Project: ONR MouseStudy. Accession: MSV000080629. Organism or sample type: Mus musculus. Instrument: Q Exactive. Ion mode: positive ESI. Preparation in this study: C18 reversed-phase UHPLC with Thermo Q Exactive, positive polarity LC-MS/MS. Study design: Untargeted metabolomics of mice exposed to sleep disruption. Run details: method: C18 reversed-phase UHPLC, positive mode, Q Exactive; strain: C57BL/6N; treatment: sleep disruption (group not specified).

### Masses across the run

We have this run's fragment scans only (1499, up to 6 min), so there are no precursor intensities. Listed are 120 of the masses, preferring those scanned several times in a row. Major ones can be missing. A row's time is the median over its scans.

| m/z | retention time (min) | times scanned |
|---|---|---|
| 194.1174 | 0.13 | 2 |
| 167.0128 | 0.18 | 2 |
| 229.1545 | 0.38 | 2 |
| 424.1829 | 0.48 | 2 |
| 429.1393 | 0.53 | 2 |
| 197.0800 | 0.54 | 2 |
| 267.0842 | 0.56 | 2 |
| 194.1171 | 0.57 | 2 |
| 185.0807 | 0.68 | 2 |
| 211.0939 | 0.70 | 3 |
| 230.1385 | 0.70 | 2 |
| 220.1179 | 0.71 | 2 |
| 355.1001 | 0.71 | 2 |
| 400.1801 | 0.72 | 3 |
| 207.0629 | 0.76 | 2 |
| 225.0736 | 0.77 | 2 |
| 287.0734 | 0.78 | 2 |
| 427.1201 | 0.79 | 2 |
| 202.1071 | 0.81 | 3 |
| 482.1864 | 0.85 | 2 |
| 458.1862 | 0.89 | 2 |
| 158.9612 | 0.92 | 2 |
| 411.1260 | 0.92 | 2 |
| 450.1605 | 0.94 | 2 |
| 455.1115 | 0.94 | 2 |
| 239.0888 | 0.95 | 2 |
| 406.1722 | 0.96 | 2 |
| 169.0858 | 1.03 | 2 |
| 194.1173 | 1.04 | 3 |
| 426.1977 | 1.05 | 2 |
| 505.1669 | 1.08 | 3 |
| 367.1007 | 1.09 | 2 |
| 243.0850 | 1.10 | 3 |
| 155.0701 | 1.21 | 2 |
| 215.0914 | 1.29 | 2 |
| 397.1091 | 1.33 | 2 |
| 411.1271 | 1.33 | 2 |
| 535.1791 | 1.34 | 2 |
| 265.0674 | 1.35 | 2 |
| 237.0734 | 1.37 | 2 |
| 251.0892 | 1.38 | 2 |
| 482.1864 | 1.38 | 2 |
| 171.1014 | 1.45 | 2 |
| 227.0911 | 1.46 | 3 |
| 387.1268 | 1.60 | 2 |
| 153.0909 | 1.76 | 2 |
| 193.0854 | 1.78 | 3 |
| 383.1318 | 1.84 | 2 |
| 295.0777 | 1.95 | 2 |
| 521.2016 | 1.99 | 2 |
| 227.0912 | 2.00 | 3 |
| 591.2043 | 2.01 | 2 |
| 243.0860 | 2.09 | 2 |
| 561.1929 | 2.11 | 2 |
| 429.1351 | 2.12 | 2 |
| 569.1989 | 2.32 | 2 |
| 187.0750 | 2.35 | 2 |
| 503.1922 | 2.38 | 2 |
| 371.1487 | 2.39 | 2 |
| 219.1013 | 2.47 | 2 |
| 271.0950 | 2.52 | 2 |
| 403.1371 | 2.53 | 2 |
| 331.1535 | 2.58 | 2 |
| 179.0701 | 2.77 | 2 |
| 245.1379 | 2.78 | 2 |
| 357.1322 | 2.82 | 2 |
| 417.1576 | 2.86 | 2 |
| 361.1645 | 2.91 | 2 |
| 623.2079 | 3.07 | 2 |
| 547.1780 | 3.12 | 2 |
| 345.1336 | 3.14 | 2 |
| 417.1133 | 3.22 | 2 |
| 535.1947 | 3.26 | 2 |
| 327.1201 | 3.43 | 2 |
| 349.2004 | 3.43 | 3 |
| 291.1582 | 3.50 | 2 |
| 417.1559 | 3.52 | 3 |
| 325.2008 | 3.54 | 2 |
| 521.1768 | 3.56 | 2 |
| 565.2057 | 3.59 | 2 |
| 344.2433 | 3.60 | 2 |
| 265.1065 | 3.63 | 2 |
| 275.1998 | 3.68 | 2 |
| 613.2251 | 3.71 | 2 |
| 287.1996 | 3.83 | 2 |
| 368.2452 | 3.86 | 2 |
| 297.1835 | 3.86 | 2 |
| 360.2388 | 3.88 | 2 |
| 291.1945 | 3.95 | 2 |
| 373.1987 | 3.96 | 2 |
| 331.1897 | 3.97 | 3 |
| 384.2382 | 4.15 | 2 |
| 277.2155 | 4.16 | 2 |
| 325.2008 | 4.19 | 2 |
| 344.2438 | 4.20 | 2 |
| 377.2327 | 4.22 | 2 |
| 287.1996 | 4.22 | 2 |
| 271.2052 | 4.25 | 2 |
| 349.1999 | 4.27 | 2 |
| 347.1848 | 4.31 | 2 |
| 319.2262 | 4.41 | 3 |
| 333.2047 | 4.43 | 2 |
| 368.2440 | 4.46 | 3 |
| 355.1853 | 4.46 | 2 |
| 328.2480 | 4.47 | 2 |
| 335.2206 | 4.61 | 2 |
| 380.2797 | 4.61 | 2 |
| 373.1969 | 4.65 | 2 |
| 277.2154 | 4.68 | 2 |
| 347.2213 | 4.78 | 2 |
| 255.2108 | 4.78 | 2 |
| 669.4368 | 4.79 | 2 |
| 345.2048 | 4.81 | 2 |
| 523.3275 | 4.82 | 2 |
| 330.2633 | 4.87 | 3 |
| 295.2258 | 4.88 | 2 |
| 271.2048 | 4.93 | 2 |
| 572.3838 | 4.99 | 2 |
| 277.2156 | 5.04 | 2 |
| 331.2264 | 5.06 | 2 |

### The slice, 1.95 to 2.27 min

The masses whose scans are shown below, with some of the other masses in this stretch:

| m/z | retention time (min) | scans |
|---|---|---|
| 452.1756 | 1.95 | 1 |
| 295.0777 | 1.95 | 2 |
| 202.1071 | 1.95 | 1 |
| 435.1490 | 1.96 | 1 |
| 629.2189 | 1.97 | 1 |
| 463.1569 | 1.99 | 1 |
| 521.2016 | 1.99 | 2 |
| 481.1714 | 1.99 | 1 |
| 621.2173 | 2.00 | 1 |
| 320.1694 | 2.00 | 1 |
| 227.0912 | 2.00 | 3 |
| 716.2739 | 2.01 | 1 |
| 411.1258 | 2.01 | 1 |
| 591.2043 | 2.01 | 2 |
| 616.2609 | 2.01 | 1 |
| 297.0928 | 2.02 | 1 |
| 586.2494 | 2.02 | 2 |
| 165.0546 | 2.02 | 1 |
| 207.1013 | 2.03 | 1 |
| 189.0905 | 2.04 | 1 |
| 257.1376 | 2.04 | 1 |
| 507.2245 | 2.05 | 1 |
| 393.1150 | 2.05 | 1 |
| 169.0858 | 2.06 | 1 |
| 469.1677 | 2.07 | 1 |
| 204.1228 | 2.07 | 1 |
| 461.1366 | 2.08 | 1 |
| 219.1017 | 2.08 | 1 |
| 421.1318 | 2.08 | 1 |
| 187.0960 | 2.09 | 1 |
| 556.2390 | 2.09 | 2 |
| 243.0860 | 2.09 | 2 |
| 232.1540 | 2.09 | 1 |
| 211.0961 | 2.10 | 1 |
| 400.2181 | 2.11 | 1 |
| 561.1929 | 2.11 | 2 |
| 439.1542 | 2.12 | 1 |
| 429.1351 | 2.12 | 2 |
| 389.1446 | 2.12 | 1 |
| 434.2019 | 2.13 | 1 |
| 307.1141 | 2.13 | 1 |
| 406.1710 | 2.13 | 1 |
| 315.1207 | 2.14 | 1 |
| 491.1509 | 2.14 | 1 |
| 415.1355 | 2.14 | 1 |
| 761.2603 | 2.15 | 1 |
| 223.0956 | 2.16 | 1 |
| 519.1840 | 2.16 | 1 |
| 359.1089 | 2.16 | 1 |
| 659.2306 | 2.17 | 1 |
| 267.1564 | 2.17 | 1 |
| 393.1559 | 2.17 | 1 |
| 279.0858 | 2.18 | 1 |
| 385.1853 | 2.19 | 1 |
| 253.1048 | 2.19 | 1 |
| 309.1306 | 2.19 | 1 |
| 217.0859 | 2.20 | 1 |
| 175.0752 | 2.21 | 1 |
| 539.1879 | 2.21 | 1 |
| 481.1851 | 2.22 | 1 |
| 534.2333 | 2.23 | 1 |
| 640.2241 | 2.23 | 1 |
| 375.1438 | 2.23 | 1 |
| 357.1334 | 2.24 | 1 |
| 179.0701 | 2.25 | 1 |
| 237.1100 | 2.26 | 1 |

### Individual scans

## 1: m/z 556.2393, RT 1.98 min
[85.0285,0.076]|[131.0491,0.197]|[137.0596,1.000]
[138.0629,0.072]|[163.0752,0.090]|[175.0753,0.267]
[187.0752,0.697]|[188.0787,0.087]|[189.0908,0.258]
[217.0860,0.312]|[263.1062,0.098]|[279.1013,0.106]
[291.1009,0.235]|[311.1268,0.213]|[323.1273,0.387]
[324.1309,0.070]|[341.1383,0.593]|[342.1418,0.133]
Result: COc1cc(C(O)C2COC(c3ccc(OC4OC(CO)C(O)C(O)C4O)c(OC)c3)C2CO)ccc1O or a close isomer (C26H34O12, [M+NH4]+). Class: Lignan glycosides.
Fragment ions:
- 291.1009 C19H15O3+
- 279.1013 C18H15O3+
- 263.1062 C18H15O2+
- 217.0860 C13H13O3+
- 189.0908 C12H13O2+
- 187.0752 C12H11O2+
- 175.0753 C11H11O2+
- 163.0752 C10H11O2+
- 131.0491 C9H7O+
- 85.0285 C4H5O2+
Candidates for C26H34O12 [M+NH4]+, with the chance of each:
- olivil 4-O-glucopyranoside, COc1cc(CC2(O)COC(c3ccc(OC4OC(CO)C(O)C(O)C4O)c(OC)c3)C2CO)ccc1O 0.08
- COc1cc(C(O)C2COC(c3ccc(OC4OC(CO)C(O)C(O)C4O)c(OC)c3)C2CO)ccc1O 0.08
- Olivil 4'-O-glucoside, COc1cc(C2OCC(O)(Cc3ccc(OC4OC(CO)C(O)C(O)C4O)c(OC)c3)C2CO)ccc1O 0.06
- COc1cc2c(cc1O)CC(O)(CO)C(CO)C2c1ccc(OC2OC(CO)C(O)C(O)C2O)c(OC)c1 0.05
- Tanegoside (Not validated), COc1cc(C2OCC(C(OC3OC(CO)C(O)C(O)C3O)c3ccc(O)c(OC)c3)C2CO)ccc1O 0.04
- something else 0.69

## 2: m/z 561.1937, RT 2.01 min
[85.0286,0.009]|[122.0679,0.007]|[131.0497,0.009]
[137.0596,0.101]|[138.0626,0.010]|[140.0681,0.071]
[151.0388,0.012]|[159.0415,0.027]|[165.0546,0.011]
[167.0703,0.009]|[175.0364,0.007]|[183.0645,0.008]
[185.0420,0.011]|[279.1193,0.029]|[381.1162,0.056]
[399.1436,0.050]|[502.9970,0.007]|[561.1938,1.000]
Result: Elutes with scan 1, and together they fit one molecule, C26H34O12, as [M+NH4]+ there and [M+Na]+ here. Without that clue: Tentatively Olivil 4'-O-glucoside, COc1cc(C2OCC(O)(Cc3ccc(OC4OC(CO)C(O)C(O)C4O)c(OC)c3)C2CO)ccc1O or a related isomer (C26H34O12, [M+Na]+). Class: Lignan glycosides.
Fragment ions:
- 561.1938 C26H34NaO12+ precursor
- 399.1436 C22H23O7+
- 279.1193 C13H20NaO5+
- 185.0420 C6H10NaO5+
- 183.0645 C9H11O4+
- 175.0364 C8H8NaO3+
- 167.0703 C9H11O3+
- 165.0546 C9H9O3+
- 159.0415 C8H8NaO2+
- 151.0388 C8H7O3+
- 131.0497 C9H7O+
- 85.0286 C4H5O2+
Candidates for C26H34O12 [M+Na]+, with the chance of each:
- Olivil 4'-O-glucoside, COc1cc(C2OCC(O)(Cc3ccc(OC4OC(CO)C(O)C(O)C4O)c(OC)c3)C2CO)ccc1O 0.31
- olivil 4-O-glucopyranoside, COc1cc(CC2(O)COC(c3ccc(OC4OC(CO)C(O)C(O)C4O)c(OC)c3)C2CO)ccc1O 0.07
- Citrusin A, COc1cc(C=CCO)ccc1OC(CO)C(O)c1ccc(OC2OC(CO)C(O)C(O)C2O)c(OC)c1 0.05
- something else 0.57

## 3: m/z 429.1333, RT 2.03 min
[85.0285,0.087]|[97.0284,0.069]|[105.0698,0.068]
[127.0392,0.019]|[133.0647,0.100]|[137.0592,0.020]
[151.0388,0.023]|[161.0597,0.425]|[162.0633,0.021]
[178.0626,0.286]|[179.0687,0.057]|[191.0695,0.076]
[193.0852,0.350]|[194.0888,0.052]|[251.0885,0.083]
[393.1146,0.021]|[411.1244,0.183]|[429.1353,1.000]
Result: Precursor loses H2O to 411.1244. By mass alone: 105.0698 C8H9+, 97.0284 C5H5O2+, 85.0285 C4H5O2+. Formula: undetermined. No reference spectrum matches.

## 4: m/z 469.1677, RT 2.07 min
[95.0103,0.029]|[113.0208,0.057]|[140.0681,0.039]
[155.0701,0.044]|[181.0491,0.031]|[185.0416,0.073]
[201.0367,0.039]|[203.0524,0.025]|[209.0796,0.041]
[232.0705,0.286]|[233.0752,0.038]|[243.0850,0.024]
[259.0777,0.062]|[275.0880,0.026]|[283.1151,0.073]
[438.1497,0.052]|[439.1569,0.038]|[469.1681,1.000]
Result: Tentatively COc1cc(C=CCO)cc(OC)c1OC(CO)COC1OC(CO)C(O)C(O)C1O or a related isomer (C20H30O11, [M+Na]+). Class: Organooxygen compounds.
Fragment ions:
- 469.1681 C20H30NaO11+ precursor
- 439.1569 C19H28NaO10+ loss of CH2O
- 438.1497 C19H27NaO10+•
- 283.1151 C12H20NaO6+ loss of C8H10O5
- 275.0880 C13H16NaO5+ loss of C7H14O6
- 259.0777 C9H16NaO7+
- 232.0705 C11H13NaO4+•
- 203.0524 C6H12NaO6+
- 201.0367 C6H10NaO6+
- 185.0416 C6H10NaO5+
- 181.0491 C9H9O4+
- 155.0701 C8H11O3+
- 113.0208 C3H6NaO3+
- 95.0103 C3H4NaO2+

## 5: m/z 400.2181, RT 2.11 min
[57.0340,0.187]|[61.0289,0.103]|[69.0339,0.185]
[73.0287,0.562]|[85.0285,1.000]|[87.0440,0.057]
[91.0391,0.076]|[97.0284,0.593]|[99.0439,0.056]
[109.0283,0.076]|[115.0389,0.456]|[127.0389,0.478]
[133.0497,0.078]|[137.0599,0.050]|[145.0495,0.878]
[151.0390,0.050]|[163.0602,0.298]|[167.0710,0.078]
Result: C16H34NO10+; most likely C16H30O10 as [M+NH4]+. No structure assigned. Class: Fatty Acyls.
Fragment ions:
- 167.0710 C9H11O3+
- 163.0602 C6H11O5+
- 151.0390 C8H7O3+
- 145.0495 C6H9O4+
- 133.0497 C5H9O4+
- 127.0389 C6H7O3+
- 115.0389 C5H7O3+
- 109.0283 C6H5O2+
- 99.0439 C5H7O2+
- 97.0284 C5H5O2+
- 91.0391 C3H7O3+
- 87.0440 C4H7O2+
- 85.0285 C4H5O2+
- 73.0287 C3H5O2+
- 69.0339 C4H5O+
- 61.0289 C2H5O2+
- 57.0340 C3H5O+
Candidates for C16H30O10 [M+NH4]+, with the chance of each:
- CC(C)CCOC1OC(COC2OCC(O)C(O)C2O)C(O)C(O)C1O 0.10
- CCCCCOC1OC(COC2OCC(O)C(O)C2O)C(O)C(O)C1O (in silico) 0.08
- something else 0.82

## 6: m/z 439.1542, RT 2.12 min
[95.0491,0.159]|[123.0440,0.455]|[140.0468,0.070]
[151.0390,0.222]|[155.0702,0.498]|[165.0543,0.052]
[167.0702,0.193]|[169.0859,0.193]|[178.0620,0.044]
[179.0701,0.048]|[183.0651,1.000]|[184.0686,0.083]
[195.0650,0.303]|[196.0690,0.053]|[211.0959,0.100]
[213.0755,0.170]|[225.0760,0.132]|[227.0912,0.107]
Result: Formula candidates: C28H23O5+ 0.50; C16H27N2O12+ 0.33. Under C28H23O5+: fragments: 225.0760 C11H13O5+, 213.0755 C10H13O5+, 195.0650 C10H11O4+, 183.0651 C9H11O4+, 179.0701 C10H11O3+, 169.0859 C9H13O3+, 167.0702 C9H11O3+, 165.0543 C9H9O3+, 155.0702 C8H11O3+, 151.0390 C8H7O3+, 123.0440 C7H7O2+, 95.0491 C6H7O+. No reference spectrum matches.

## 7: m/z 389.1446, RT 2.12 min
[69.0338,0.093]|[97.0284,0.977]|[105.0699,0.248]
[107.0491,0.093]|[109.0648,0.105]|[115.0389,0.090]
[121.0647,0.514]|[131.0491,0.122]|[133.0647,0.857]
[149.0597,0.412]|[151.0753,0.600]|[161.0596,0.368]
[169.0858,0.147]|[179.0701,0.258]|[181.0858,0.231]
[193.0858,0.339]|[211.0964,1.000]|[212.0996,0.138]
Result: C17H25O10+; most likely C17H24O10 as [M+H]+. No structure assigned.
Fragment ions:
- 211.0964 C11H15O4+ loss of C6H10O6
- 193.0858 C11H13O3+ loss of C6H12O7
- 181.0858 C10H13O3+
- 179.0701 C10H11O3+
- 169.0858 C9H13O3+
- 161.0596 C10H9O2+
- 151.0753 C9H11O2+
- 149.0597 C9H9O2+
- 133.0647 C9H9O+
- 131.0491 C9H7O+
- 115.0389 C5H7O3+
- 109.0648 C7H9O+
- 107.0491 C7H7O+
- 105.0699 C8H9+
- 97.0284 C5H5O2+
- 69.0338 C4H5O+

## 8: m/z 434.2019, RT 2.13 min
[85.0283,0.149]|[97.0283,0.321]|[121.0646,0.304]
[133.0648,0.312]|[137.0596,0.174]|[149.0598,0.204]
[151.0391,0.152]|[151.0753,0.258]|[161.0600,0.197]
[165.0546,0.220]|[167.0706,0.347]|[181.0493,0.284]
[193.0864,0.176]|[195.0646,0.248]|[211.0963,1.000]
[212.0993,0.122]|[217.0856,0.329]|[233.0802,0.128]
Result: Tentative composition C19H32NO10+.
Fragment ions:
- 233.0802 C13H13O4+
- 217.0856 C13H13O3+
- 211.0963 C11H15O4+
- 195.0646 C10H11O4+
- 193.0864 C11H13O3+
- 181.0493 C9H9O4+
- 167.0706 C9H11O3+
- 165.0546 C9H9O3+
- 161.0600 C10H9O2+
- 151.0753 C9H11O2+
- 151.0391 C8H7O3+
- 149.0598 C9H9O2+
- 133.0648 C9H9O+
- 97.0283 C5H5O2+
- 85.0283 C4H5O2+

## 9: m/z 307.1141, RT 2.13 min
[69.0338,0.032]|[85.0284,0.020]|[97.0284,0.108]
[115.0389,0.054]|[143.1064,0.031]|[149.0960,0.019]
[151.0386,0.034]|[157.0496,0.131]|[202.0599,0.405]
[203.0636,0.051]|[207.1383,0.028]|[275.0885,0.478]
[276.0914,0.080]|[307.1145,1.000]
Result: C14H20NaO6+; most likely C14H20O6 as [M+Na]+. No structure assigned.
Fragment ions:
- 307.1145 C14H20NaO6+ precursor
- 275.0885 C13H16NaO5+ loss of CH4O
- 202.0599 C10H11NaO3+•
- 157.0496 C7H9O4+ loss of C7H11NaO2
- 151.0386 C8H7O3+ loss of C6H13NaO3
- 143.1064 C8H15O2+ loss of C6H5NaO4
- 115.0389 C5H7O3+ loss of C9H13NaO3
- 97.0284 C5H5O2+
- 85.0284 C4H5O2+
- 69.0338 C4H5O+

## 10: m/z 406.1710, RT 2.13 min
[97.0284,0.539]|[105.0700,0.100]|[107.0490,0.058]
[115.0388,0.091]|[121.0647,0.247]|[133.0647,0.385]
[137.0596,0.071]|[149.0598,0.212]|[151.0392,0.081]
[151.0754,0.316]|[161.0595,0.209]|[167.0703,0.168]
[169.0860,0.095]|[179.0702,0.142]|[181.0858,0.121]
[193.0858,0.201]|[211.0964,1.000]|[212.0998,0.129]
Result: Elutes with scan 7, and together they fit one molecule, C17H24O10, as [M+H]+ there and [M+NH4]+ here. So this ion is probably C17H28NO10+.
Fragment ions:
- 211.0964 C11H15O4+ loss of C6H13NO6
- 193.0858 C11H13O3+
- 181.0858 C10H13O3+
- 179.0702 C10H11O3+
- 169.0860 C9H13O3+
- 167.0703 C9H11O3+
- 161.0595 C10H9O2+
- 151.0754 C9H11O2+
- 151.0392 C8H7O3+
- 149.0598 C9H9O2+
- 133.0647 C9H9O+
- 115.0388 C5H7O3+
- 107.0490 C7H7O+
- 105.0700 C8H9+
- 97.0284 C5H5O2+

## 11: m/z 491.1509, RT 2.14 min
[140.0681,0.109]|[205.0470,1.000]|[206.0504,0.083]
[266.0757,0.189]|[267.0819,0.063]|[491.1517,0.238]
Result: Appears at about the same time as scan 4, and the two masses fit one molecule, C20H30O11, as [M+Na]+ there and [M+2Na-H]+ here. Without that clue: C22H28NaO11+; most likely C22H28O11 as [M+Na]+. No structure assigned.
Fragment ions:
- 491.1517 C22H28NaO11+ precursor
- 266.0757 C11H15NaO6+•
- 205.0470 C9H10NaO4+
Candidates for C22H28O11 [M+Na]+, with the chance of each:
- COc1cc(C(=O)C(CO)Oc2c(OC)cc(C(O)C(O)CO)cc2OC)cc(OC)c1O (in silico) 0.19
- something else 0.81

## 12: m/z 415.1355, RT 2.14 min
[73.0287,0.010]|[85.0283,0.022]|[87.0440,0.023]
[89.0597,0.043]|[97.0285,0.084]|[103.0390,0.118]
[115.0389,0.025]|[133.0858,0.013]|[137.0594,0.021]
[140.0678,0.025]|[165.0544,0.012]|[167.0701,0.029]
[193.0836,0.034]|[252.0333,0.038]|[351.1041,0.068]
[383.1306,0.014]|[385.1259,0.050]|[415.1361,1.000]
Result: Tentative composition C20H24NaO8+.
Fragment ions:
- 415.1361 C20H24NaO8+ precursor
- 385.1259 C19H22NaO7+ loss of CH2O
- 351.1041 C15H20NaO8+ loss of C5H4
- 193.0836 C9H14NaO3+
- 167.0701 C9H11O3+
- 165.0544 C9H9O3+
- 133.0858 C6H13O3+
- 115.0389 C5H7O3+
- 103.0390 C4H7O3+
- 97.0285 C5H5O2+
- 89.0597 C4H9O2+
- 87.0440 C4H7O2+
- 85.0283 C4H5O2+
- 73.0287 C3H5O2+

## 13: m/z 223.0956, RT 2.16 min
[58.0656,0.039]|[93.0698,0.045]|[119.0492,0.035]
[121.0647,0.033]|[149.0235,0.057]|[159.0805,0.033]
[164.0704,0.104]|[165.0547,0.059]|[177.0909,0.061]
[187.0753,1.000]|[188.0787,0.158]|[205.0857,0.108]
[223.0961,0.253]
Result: C12H15O4+; most likely C12H14O4 as [M+H]+. No structure assigned.
Fragment ions:
- 223.0961 C12H15O4+ precursor
- 205.0857 C12H13O3+ loss of H2O
- 187.0753 C12H11O2+ loss of 2 H2O
- 177.0909 C11H13O2+ loss of CH2O2
- 165.0547 C9H9O3+ loss of C3H6O
- 149.0235 C8H5O3+ loss of C4H10O
- 93.0698 C7H9+ loss of C5H6O4

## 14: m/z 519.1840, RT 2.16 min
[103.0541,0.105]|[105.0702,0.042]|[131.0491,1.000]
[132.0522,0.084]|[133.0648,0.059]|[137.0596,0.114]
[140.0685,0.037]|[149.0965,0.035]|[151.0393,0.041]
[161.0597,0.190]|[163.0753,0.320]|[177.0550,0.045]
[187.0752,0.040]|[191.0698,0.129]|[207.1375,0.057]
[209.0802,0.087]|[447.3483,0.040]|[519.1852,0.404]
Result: Ion formula C26H31O11+; adduct and structure open.
Fragment ions:
- 519.1852 C26H31O11+ precursor
- 209.0802 C11H13O4+
- 207.1375 C13H19O2+
- 191.0698 C11H11O3+
- 177.0550 C10H9O3+
- 163.0753 C10H11O2+
- 161.0597 C10H9O2+
- 151.0393 C8H7O3+
- 133.0648 C9H9O+
- 131.0491 C9H7O+
- 105.0702 C8H9+
- 103.0541 C8H7+

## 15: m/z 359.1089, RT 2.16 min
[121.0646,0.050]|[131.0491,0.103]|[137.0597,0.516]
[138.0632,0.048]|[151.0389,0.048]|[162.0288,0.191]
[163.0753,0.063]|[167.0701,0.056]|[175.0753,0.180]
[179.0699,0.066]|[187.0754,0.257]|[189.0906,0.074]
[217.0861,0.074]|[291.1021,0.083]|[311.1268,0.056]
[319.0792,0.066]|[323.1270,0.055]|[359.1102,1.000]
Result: Formula candidates: C17H20NaO7+ 0.26. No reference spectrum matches.

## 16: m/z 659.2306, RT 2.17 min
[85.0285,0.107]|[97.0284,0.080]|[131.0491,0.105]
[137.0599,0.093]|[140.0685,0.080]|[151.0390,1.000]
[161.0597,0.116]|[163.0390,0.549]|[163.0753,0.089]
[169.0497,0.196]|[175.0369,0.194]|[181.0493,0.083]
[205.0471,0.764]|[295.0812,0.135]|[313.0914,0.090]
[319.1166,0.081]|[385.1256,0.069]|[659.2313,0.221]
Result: By mass alone: 97.0284 C5H5O2+, 85.0285 C4H5O2+. Formula candidates: C31H40NaO14+ 0.12. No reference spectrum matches.

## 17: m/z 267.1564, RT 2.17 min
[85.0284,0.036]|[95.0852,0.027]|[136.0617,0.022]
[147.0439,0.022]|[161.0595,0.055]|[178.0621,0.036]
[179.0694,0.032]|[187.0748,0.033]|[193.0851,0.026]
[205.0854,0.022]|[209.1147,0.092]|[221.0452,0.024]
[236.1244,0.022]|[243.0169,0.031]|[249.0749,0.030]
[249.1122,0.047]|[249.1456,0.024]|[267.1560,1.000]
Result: Precursor loses H2O to 249.1456. By mass alone: 136.0617 C5H6N5+, 95.0852 C7H11+, 85.0284 C4H5O2+. Possible markers: 136.0617 (protonated adenine). Formula: undetermined. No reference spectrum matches.

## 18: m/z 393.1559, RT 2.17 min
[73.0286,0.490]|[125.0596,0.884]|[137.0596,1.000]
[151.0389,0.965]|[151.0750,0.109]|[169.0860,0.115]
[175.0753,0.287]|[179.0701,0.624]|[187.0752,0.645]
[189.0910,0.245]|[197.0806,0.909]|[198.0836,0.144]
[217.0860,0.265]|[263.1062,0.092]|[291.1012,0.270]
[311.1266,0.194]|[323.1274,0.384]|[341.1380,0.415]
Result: Tentative composition C20H25O8+.
Fragment ions:
- 311.1266 C19H19O4+
- 291.1012 C19H15O3+
- 263.1062 C18H15O2+
- 217.0860 C13H13O3+ loss of C7H12O5
- 197.0806 C10H13O4+ loss of C10H12O4
- 189.0910 C12H13O2+
- 187.0752 C12H11O2+
- 179.0701 C10H11O3+
- 175.0753 C11H11O2+
- 169.0860 C9H13O3+
- 151.0750 C9H11O2+
- 151.0389 C8H7O3+
- 125.0596 C7H9O2+
- 73.0286 C3H5O2+

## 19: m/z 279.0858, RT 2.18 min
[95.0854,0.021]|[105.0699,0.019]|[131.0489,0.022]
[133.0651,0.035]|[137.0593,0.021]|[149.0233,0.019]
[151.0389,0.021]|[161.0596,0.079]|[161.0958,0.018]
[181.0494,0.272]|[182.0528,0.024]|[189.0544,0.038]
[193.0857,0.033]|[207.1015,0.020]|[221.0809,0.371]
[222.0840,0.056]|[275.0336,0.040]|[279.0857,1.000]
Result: Formula candidates: C14H15O6+ 0.78. The first would be C14H14O6 as [M+H]+. Under C14H15O6+: fragments: 221.0809 C12H13O4+, 207.1015 C12H15O3+, 193.0857 C11H13O3+, 189.0544 C11H9O3+, 181.0494 C9H9O4+, 161.0958 C11H13O+, 161.0596 C10H9O2+, 151.0389 C8H7O3+, 149.0233 C8H5O3+, 133.0651 C9H9O+, 131.0489 C9H7O+, 105.0699 C8H9+, 95.0854 C7H11+. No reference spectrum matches.

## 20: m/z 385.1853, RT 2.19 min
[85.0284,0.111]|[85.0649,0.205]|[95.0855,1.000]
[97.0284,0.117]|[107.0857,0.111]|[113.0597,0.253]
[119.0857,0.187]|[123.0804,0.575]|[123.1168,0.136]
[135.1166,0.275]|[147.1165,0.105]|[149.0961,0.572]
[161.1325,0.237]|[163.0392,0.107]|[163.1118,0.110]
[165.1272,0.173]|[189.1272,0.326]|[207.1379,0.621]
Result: C19H29O8+; most likely C19H28O8 as [M+H]+. No structure assigned.
Fragment ions:
- 207.1379 C13H19O2+ loss of C6H10O6
- 189.1272 C13H17O+ loss of C6H12O7
- 165.1272 C11H17O+
- 163.1118 C11H15O+
- 163.0392 C9H7O3+
- 161.1325 C12H17+
- 149.0961 C10H13O+
- 147.1165 C11H15+
- 135.1166 C10H15+
- 123.1168 C9H15+
- 123.0804 C8H11O+
- 119.0857 C9H11+
- 113.0597 C6H9O2+
- 107.0857 C8H11+
- 97.0284 C5H5O2+
- 95.0855 C7H11+
- 85.0649 C5H9O+
- 85.0284 C4H5O2+

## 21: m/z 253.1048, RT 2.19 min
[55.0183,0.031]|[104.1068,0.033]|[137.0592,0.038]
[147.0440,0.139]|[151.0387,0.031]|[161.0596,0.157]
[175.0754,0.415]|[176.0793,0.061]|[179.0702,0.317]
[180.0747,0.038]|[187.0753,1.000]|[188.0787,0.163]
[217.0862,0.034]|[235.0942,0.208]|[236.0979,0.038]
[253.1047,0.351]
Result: Tentative composition C11H18NaO5+. Another ion of the same compound would help confirm this.
Fragment ions:
- 253.1047 C11H18NaO5+ precursor
- 235.0942 C11H16NaO4+ loss of H2O
- 179.0702 C10H11O3+
- 175.0754 C11H11O2+
- 161.0596 C10H9O2+
- 147.0440 C9H7O2+

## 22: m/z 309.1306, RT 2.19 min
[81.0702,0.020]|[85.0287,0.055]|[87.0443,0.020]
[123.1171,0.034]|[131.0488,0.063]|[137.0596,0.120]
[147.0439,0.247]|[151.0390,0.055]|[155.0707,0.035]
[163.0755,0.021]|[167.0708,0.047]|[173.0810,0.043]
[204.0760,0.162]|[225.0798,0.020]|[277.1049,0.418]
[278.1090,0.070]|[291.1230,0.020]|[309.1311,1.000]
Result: Tentative composition C14H22NaO6+.
Fragment ions:
- 309.1311 C14H22NaO6+ precursor
- 277.1049 C13H18NaO5+ loss of CH4O
- 204.0760 C10H13NaO3+•
- 173.0810 C8H13O4+ loss of C6H9NaO2
- 167.0708 C9H11O3+ loss of C5H11NaO3
- 163.0755 C10H11O2+
- 155.0707 C8H11O3+ loss of C6H11NaO3
- 151.0390 C8H7O3+
- 147.0439 C9H7O2+
- 131.0488 C9H7O+
- 123.1171 C9H15+ loss of C5H7NaO6
- 87.0443 C4H7O2+
- 85.0287 C4H5O2+
- 81.0702 C6H9+

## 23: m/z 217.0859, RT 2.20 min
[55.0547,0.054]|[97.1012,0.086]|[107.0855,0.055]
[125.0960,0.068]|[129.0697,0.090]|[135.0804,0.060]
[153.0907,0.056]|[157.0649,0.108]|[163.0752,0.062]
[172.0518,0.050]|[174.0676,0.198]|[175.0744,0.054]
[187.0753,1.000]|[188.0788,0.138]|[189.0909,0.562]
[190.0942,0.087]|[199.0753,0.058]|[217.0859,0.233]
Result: Ion formula C13H13O3+; adduct and structure open.
Fragment ions:
- 217.0859 C13H13O3+ precursor
- 199.0753 C13H11O2+ loss of H2O
- 189.0909 C12H13O2+ loss of CO
- 187.0753 C12H11O2+ loss of CH2O
- 175.0744 C11H11O2+ loss of C2H2O
- 174.0676 C11H10O2+•
- 163.0752 C10H11O2+ loss of C3H2O
- 157.0649 C11H9O+ loss of C2H4O2
- 135.0804 C9H11O+ loss of C4H2O2
- 129.0697 C10H9+ loss of C3H4O3
- 55.0547 C4H7+ loss of C9H6O3

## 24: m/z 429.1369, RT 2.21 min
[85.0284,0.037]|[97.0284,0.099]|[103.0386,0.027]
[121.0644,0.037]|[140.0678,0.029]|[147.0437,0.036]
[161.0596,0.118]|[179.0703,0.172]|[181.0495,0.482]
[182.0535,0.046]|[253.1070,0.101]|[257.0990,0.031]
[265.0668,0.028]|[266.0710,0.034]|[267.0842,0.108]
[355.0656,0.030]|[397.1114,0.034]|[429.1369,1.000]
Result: Tentative composition C19H25O11+.
Fragment ions:
- 429.1369 C19H25O11+ precursor
- 397.1114 C18H21O10+ loss of CH4O
- 355.0656 C15H15O10+ loss of C4H10O
- 253.1070 C13H17O5+ loss of C6H8O6
- 181.0495 C9H9O4+
- 179.0703 C10H11O3+
- 161.0596 C10H9O2+
- 147.0437 C9H7O2+
- 103.0386 C4H7O3+
- 97.0284 C5H5O2+
- 85.0284 C4H5O2+

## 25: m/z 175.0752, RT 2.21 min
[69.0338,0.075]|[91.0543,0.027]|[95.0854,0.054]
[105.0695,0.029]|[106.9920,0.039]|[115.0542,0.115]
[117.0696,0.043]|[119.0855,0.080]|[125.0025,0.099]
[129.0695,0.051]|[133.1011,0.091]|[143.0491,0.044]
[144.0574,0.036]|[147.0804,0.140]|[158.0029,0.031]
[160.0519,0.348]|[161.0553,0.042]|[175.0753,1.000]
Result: Ion formula C11H11O2+; adduct and structure open.
Fragment ions:
- 175.0753 C11H11O2+ precursor
- 160.0519 C10H8O2+•
- 147.0804 C10H11O+ loss of CO
- 144.0574 C10H8O+•
- 143.0491 C10H7O+ loss of CH4O
- 129.0695 C10H9+ loss of CH2O2
- 119.0855 C9H11+ loss of C2O2
- 117.0696 C9H9+ loss of C2H2O2
- 115.0542 C9H7+ loss of C2H4O2
- 105.0695 C8H9+ loss of C3H2O2
- 91.0543 C7H7+ loss of C4H4O2
- 69.0338 C4H5O+ loss of C7H6O
Candidates, with the chance of each:
- Dehydrozingerone, COc1cc(C=CC(C)=O)ccc1O as [M+H-H2O]+ 0.27
- 8-Methoxynaphthalene-1-ol, COc1cccc2cccc(O)c12 as [M+H]+ 0.06
- something else 0.67

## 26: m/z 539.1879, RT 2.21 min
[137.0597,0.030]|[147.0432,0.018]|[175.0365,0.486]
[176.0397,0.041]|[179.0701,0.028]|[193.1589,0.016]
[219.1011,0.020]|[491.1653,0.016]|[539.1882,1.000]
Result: Tentative composition C27H32NaO10+.
Fragment ions:
- 539.1882 C27H32NaO10+ precursor
- 219.1011 C13H15O3+
- 179.0701 C10H11O3+
- 175.0365 C8H8NaO3+
Candidates for C27H32O10 [M+Na]+, with the chance of each:
- COc1cc(C(O)C(CO)Oc2ccc(C(O)C(CO)c3ccc(O)c(OC)c3)cc2OC)ccc1O 0.29
- something else 0.71

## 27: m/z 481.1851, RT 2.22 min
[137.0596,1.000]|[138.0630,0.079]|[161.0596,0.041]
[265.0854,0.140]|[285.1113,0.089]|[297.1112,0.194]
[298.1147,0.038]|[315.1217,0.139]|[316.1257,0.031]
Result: Tentative composition C27H29O8+.
Fragment ions:
- 315.1217 C18H19O5+ loss of C9H10O3
- 297.1112 C18H17O4+ loss of C9H12O4
- 285.1113 C17H17O4+ loss of C10H12O4
- 265.0854 C17H13O3+
- 161.0596 C10H9O2+

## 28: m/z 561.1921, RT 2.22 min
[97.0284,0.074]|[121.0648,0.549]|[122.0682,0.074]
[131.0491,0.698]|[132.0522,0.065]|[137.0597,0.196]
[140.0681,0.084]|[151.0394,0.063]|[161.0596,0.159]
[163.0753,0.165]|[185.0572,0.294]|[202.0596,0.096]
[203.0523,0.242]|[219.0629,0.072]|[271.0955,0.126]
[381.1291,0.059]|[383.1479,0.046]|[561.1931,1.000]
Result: This mass peaks at the same time as that of scan 1, and the two masses fit one molecule, C26H34O12, as [M+NH4]+ there and [M+Na]+ here. From this scan alone: Tentatively COc1ccc(C(OC2OC(CO)C(O)C(O)C2O)C(CO)Oc2ccc(C=CCO)cc2OC)cc1O or a related isomer (C26H34O12, [M+Na]+).
Fragment ions:
- 561.1931 C26H34NaO12+ precursor
- 381.1291 C20H22NaO6+ loss of C6H12O6
- 271.0955 C16H15O4+
- 219.0629 C10H12NaO4+
- 203.0523 C6H12NaO6+
- 202.0596 C10H11NaO3+•
- 185.0572 C10H10NaO2+
- 163.0753 C10H11O2+
- 161.0596 C10H9O2+
- 151.0394 C8H7O3+
- 131.0491 C9H7O+
- 97.0284 C5H5O2+
Candidates for C26H34O12 [M+Na]+, with the chance of each:
- COc1ccc(C(OC2OC(CO)C(O)C(O)C2O)C(CO)Oc2ccc(C=CCO)cc2OC)cc1O 0.42
- something else 0.58

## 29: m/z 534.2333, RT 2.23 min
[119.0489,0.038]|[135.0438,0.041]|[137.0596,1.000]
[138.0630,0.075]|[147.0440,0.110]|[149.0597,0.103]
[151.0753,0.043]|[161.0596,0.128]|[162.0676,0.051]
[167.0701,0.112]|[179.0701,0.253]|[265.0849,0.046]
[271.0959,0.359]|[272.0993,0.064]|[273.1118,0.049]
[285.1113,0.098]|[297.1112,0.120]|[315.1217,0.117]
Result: C27H36NO10+; most likely C27H32O10 as [M+NH4]+. No structure assigned. Class: Dibenzylbutane lignans.
Fragment ions:
- 315.1217 C18H19O5+
- 297.1112 C18H17O4+
- 285.1113 C17H17O4+
- 273.1118 C16H17O4+
- 271.0959 C16H15O4+
- 265.0849 C17H13O3+
- 179.0701 C10H11O3+
- 167.0701 C9H11O3+
- 161.0596 C10H9O2+
- 151.0753 C9H11O2+
- 149.0597 C9H9O2+
- 147.0440 C9H7O2+
- 135.0438 C8H7O2+
Candidates for C27H32O10 [M+NH4]+, with the chance of each:
- COc1cc(C(O)C(CO)Oc2ccc(C(O)C(CO)c3ccc(O)c(OC)c3)cc2OC)ccc1O 0.44
- COc1cc(C(O)C(CO)Oc2ccc(C(O)C(CO)Oc3ccccc3OC)cc2OC)ccc1O 0.06
- something else 0.50

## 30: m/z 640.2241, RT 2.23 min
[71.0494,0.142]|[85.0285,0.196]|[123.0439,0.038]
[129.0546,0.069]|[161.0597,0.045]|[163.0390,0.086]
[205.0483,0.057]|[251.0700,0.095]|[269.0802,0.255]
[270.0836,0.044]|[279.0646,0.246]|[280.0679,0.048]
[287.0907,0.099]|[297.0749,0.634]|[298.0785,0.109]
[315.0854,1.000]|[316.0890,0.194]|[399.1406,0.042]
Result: C29H38NO15+; most likely C29H34O15 as [M+NH4]+. No structure assigned.
Fragment ions:
- 315.0854 C17H15O6+
- 297.0749 C17H13O5+
- 287.0907 C16H15O5+
- 279.0646 C17H11O4+
- 269.0802 C16H13O4+
- 251.0700 C16H11O3+
- 163.0390 C9H7O3+
- 161.0597 C10H9O2+
- 129.0546 C6H9O3+
- 85.0285 C4H5O2+
- 71.0494 C4H7O+

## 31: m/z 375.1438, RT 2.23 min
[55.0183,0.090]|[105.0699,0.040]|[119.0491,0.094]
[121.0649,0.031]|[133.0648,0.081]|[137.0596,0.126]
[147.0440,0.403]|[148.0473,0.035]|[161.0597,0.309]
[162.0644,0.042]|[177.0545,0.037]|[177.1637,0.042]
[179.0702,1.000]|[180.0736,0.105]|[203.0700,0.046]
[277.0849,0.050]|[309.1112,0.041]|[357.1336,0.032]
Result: C20H23O7+; most likely C20H22O7 as [M+H]+. No structure assigned.
Fragment ions:
- 309.1112 C19H17O4+
- 277.0849 C18H13O3+
- 203.0700 C12H11O3+ loss of C8H12O4
- 179.0702 C10H11O3+ loss of C10H12O4
- 161.0597 C10H9O2+
- 147.0440 C9H7O2+
- 133.0648 C9H9O+
- 119.0491 C8H7O+
- 55.0183 C3H3O+
Candidates for C20H22O7 [M+H]+, with the chance of each:
- Erythro-Guaiacylglycerol-beta-coniferyl aldehyde ether, COc1cc(C(O)C(CO)Oc2ccc(C=CC=O)cc2OC)ccc1O 0.21
- COc1cc(C(O)C(O)COc2ccc(C=CC=O)cc2OC)ccc1O 0.12
- something else 0.67

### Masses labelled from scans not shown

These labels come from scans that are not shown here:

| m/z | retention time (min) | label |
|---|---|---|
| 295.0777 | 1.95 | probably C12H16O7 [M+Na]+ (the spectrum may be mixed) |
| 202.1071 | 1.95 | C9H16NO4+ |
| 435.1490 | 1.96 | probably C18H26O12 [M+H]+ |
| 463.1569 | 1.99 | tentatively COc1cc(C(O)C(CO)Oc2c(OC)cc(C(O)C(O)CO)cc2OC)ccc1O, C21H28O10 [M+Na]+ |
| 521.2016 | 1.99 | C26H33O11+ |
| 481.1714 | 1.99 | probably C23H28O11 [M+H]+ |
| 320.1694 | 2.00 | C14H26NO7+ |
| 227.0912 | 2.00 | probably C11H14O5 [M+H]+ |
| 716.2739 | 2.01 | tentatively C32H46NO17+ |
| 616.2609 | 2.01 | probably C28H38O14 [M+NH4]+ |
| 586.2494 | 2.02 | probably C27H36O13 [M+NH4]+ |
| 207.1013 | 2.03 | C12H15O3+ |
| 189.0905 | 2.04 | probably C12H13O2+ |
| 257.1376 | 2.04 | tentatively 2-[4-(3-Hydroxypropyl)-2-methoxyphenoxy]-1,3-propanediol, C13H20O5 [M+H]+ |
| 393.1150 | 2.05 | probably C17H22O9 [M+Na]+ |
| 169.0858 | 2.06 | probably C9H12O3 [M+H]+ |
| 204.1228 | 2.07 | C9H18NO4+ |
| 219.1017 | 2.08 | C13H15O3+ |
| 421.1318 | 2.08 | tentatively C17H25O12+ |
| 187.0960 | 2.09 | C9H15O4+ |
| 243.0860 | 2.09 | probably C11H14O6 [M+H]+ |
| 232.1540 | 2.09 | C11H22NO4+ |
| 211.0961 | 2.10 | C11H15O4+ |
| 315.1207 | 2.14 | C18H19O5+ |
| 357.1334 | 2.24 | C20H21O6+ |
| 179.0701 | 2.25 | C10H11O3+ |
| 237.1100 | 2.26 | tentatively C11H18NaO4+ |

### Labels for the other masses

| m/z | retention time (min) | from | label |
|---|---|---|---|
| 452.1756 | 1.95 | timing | probably [M+NH4]+ of the molecule that gives 435.1490 (C18H26O12) |
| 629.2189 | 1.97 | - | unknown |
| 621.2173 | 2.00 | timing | probably [M+Na]+ of the molecule that gives 616.2609 (C28H38O14) |
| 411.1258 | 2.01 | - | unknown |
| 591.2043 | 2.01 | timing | probably [M+Na]+ of the molecule that gives 586.2494 (C27H36O13) |
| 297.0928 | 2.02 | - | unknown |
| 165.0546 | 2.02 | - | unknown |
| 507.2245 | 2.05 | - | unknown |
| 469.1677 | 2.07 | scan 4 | tentatively COc1cc(C=CCO)cc(OC)c1OC(CO)COC1OC(CO)C(O)C(O)C1O or an isomer, C20H30O11 [M+Na]+ |
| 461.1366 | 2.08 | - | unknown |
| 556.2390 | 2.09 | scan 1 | COc1cc(C(O)C2COC(c3ccc(OC4OC(CO)C(O)C(O)C4O)c(OC)c3)C2CO)ccc1O or an isomer, C26H34O12 [M+NH4]+ |
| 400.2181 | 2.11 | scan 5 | probably C16H30O10 [M+NH4]+ |
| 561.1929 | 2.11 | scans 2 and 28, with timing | tentatively Olivil 4'-O-glucoside or an isomer, C26H34O12 [M+Na]+, though it may just be [M+Na]+ of the molecule that gives 556.2390 (C26H34O12) |
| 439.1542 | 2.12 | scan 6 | unknown |
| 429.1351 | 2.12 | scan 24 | tentatively C19H25O11+ |
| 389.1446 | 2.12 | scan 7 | probably C17H24O10 [M+H]+ |
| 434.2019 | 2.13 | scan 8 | tentatively C19H32NO10+ |
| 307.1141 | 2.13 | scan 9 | probably C14H20O6 [M+Na]+ |
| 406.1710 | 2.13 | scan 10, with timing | probably [M+NH4]+ of the molecule that gives 389.1446 (C17H24O10) |
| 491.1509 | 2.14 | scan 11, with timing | probably C22H28O11 [M+Na]+, though it may just be [M+2Na-H]+ of the molecule that gives 469.1677 (C20H30O11) |
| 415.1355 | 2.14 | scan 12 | tentatively C20H24NaO8+ |
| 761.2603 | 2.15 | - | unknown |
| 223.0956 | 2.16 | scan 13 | probably C12H14O4 [M+H]+ |
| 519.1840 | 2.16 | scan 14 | C26H31O11+ |
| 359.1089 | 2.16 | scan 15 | unknown |
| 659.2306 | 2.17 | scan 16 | unknown |
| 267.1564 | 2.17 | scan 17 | unknown |
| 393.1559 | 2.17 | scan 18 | tentatively C20H25O8+ |
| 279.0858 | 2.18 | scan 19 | unknown |
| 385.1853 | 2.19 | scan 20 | probably C19H28O8 [M+H]+ |
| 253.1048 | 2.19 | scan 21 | tentatively C11H18NaO5+ |
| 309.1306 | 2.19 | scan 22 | tentatively C14H22NaO6+ |
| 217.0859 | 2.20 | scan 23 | C13H13O3+ |
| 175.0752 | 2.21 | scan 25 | C11H11O2+ |
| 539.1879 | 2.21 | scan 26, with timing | probably [M+Na]+ of the molecule that gives 534.2333 (C27H32O10) |
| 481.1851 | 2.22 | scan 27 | tentatively C27H29O8+ |
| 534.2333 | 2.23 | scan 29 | probably C27H32O10 [M+NH4]+ |
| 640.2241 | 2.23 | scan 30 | probably C29H34O15 [M+NH4]+ |
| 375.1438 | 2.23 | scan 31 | probably C20H22O7 [M+H]+ |

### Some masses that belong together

- At 1.96 min, 2 masses probably come from one molecule, C18H26O12: 435.1490 [M+H]+ and 452.1756 [M+NH4]+.
- At 2.01 min, 2 masses probably come from one molecule, C28H38O14: 616.2609 [M+NH4]+ and 621.2173 [M+Na]+.
- At 2.02 min, 2 masses probably come from one molecule, C27H36O13: 586.2494 [M+NH4]+ and 591.2043 [M+Na]+.
- At 2.12 min, 2 masses probably come from one molecule, C17H24O10: 389.1446 [M+H]+ and 406.1710 [M+NH4]+.
- At 2.23 min, 2 masses probably come from one molecule, C27H32O10: 534.2333 [M+NH4]+ and 539.1879 [M+Na]+.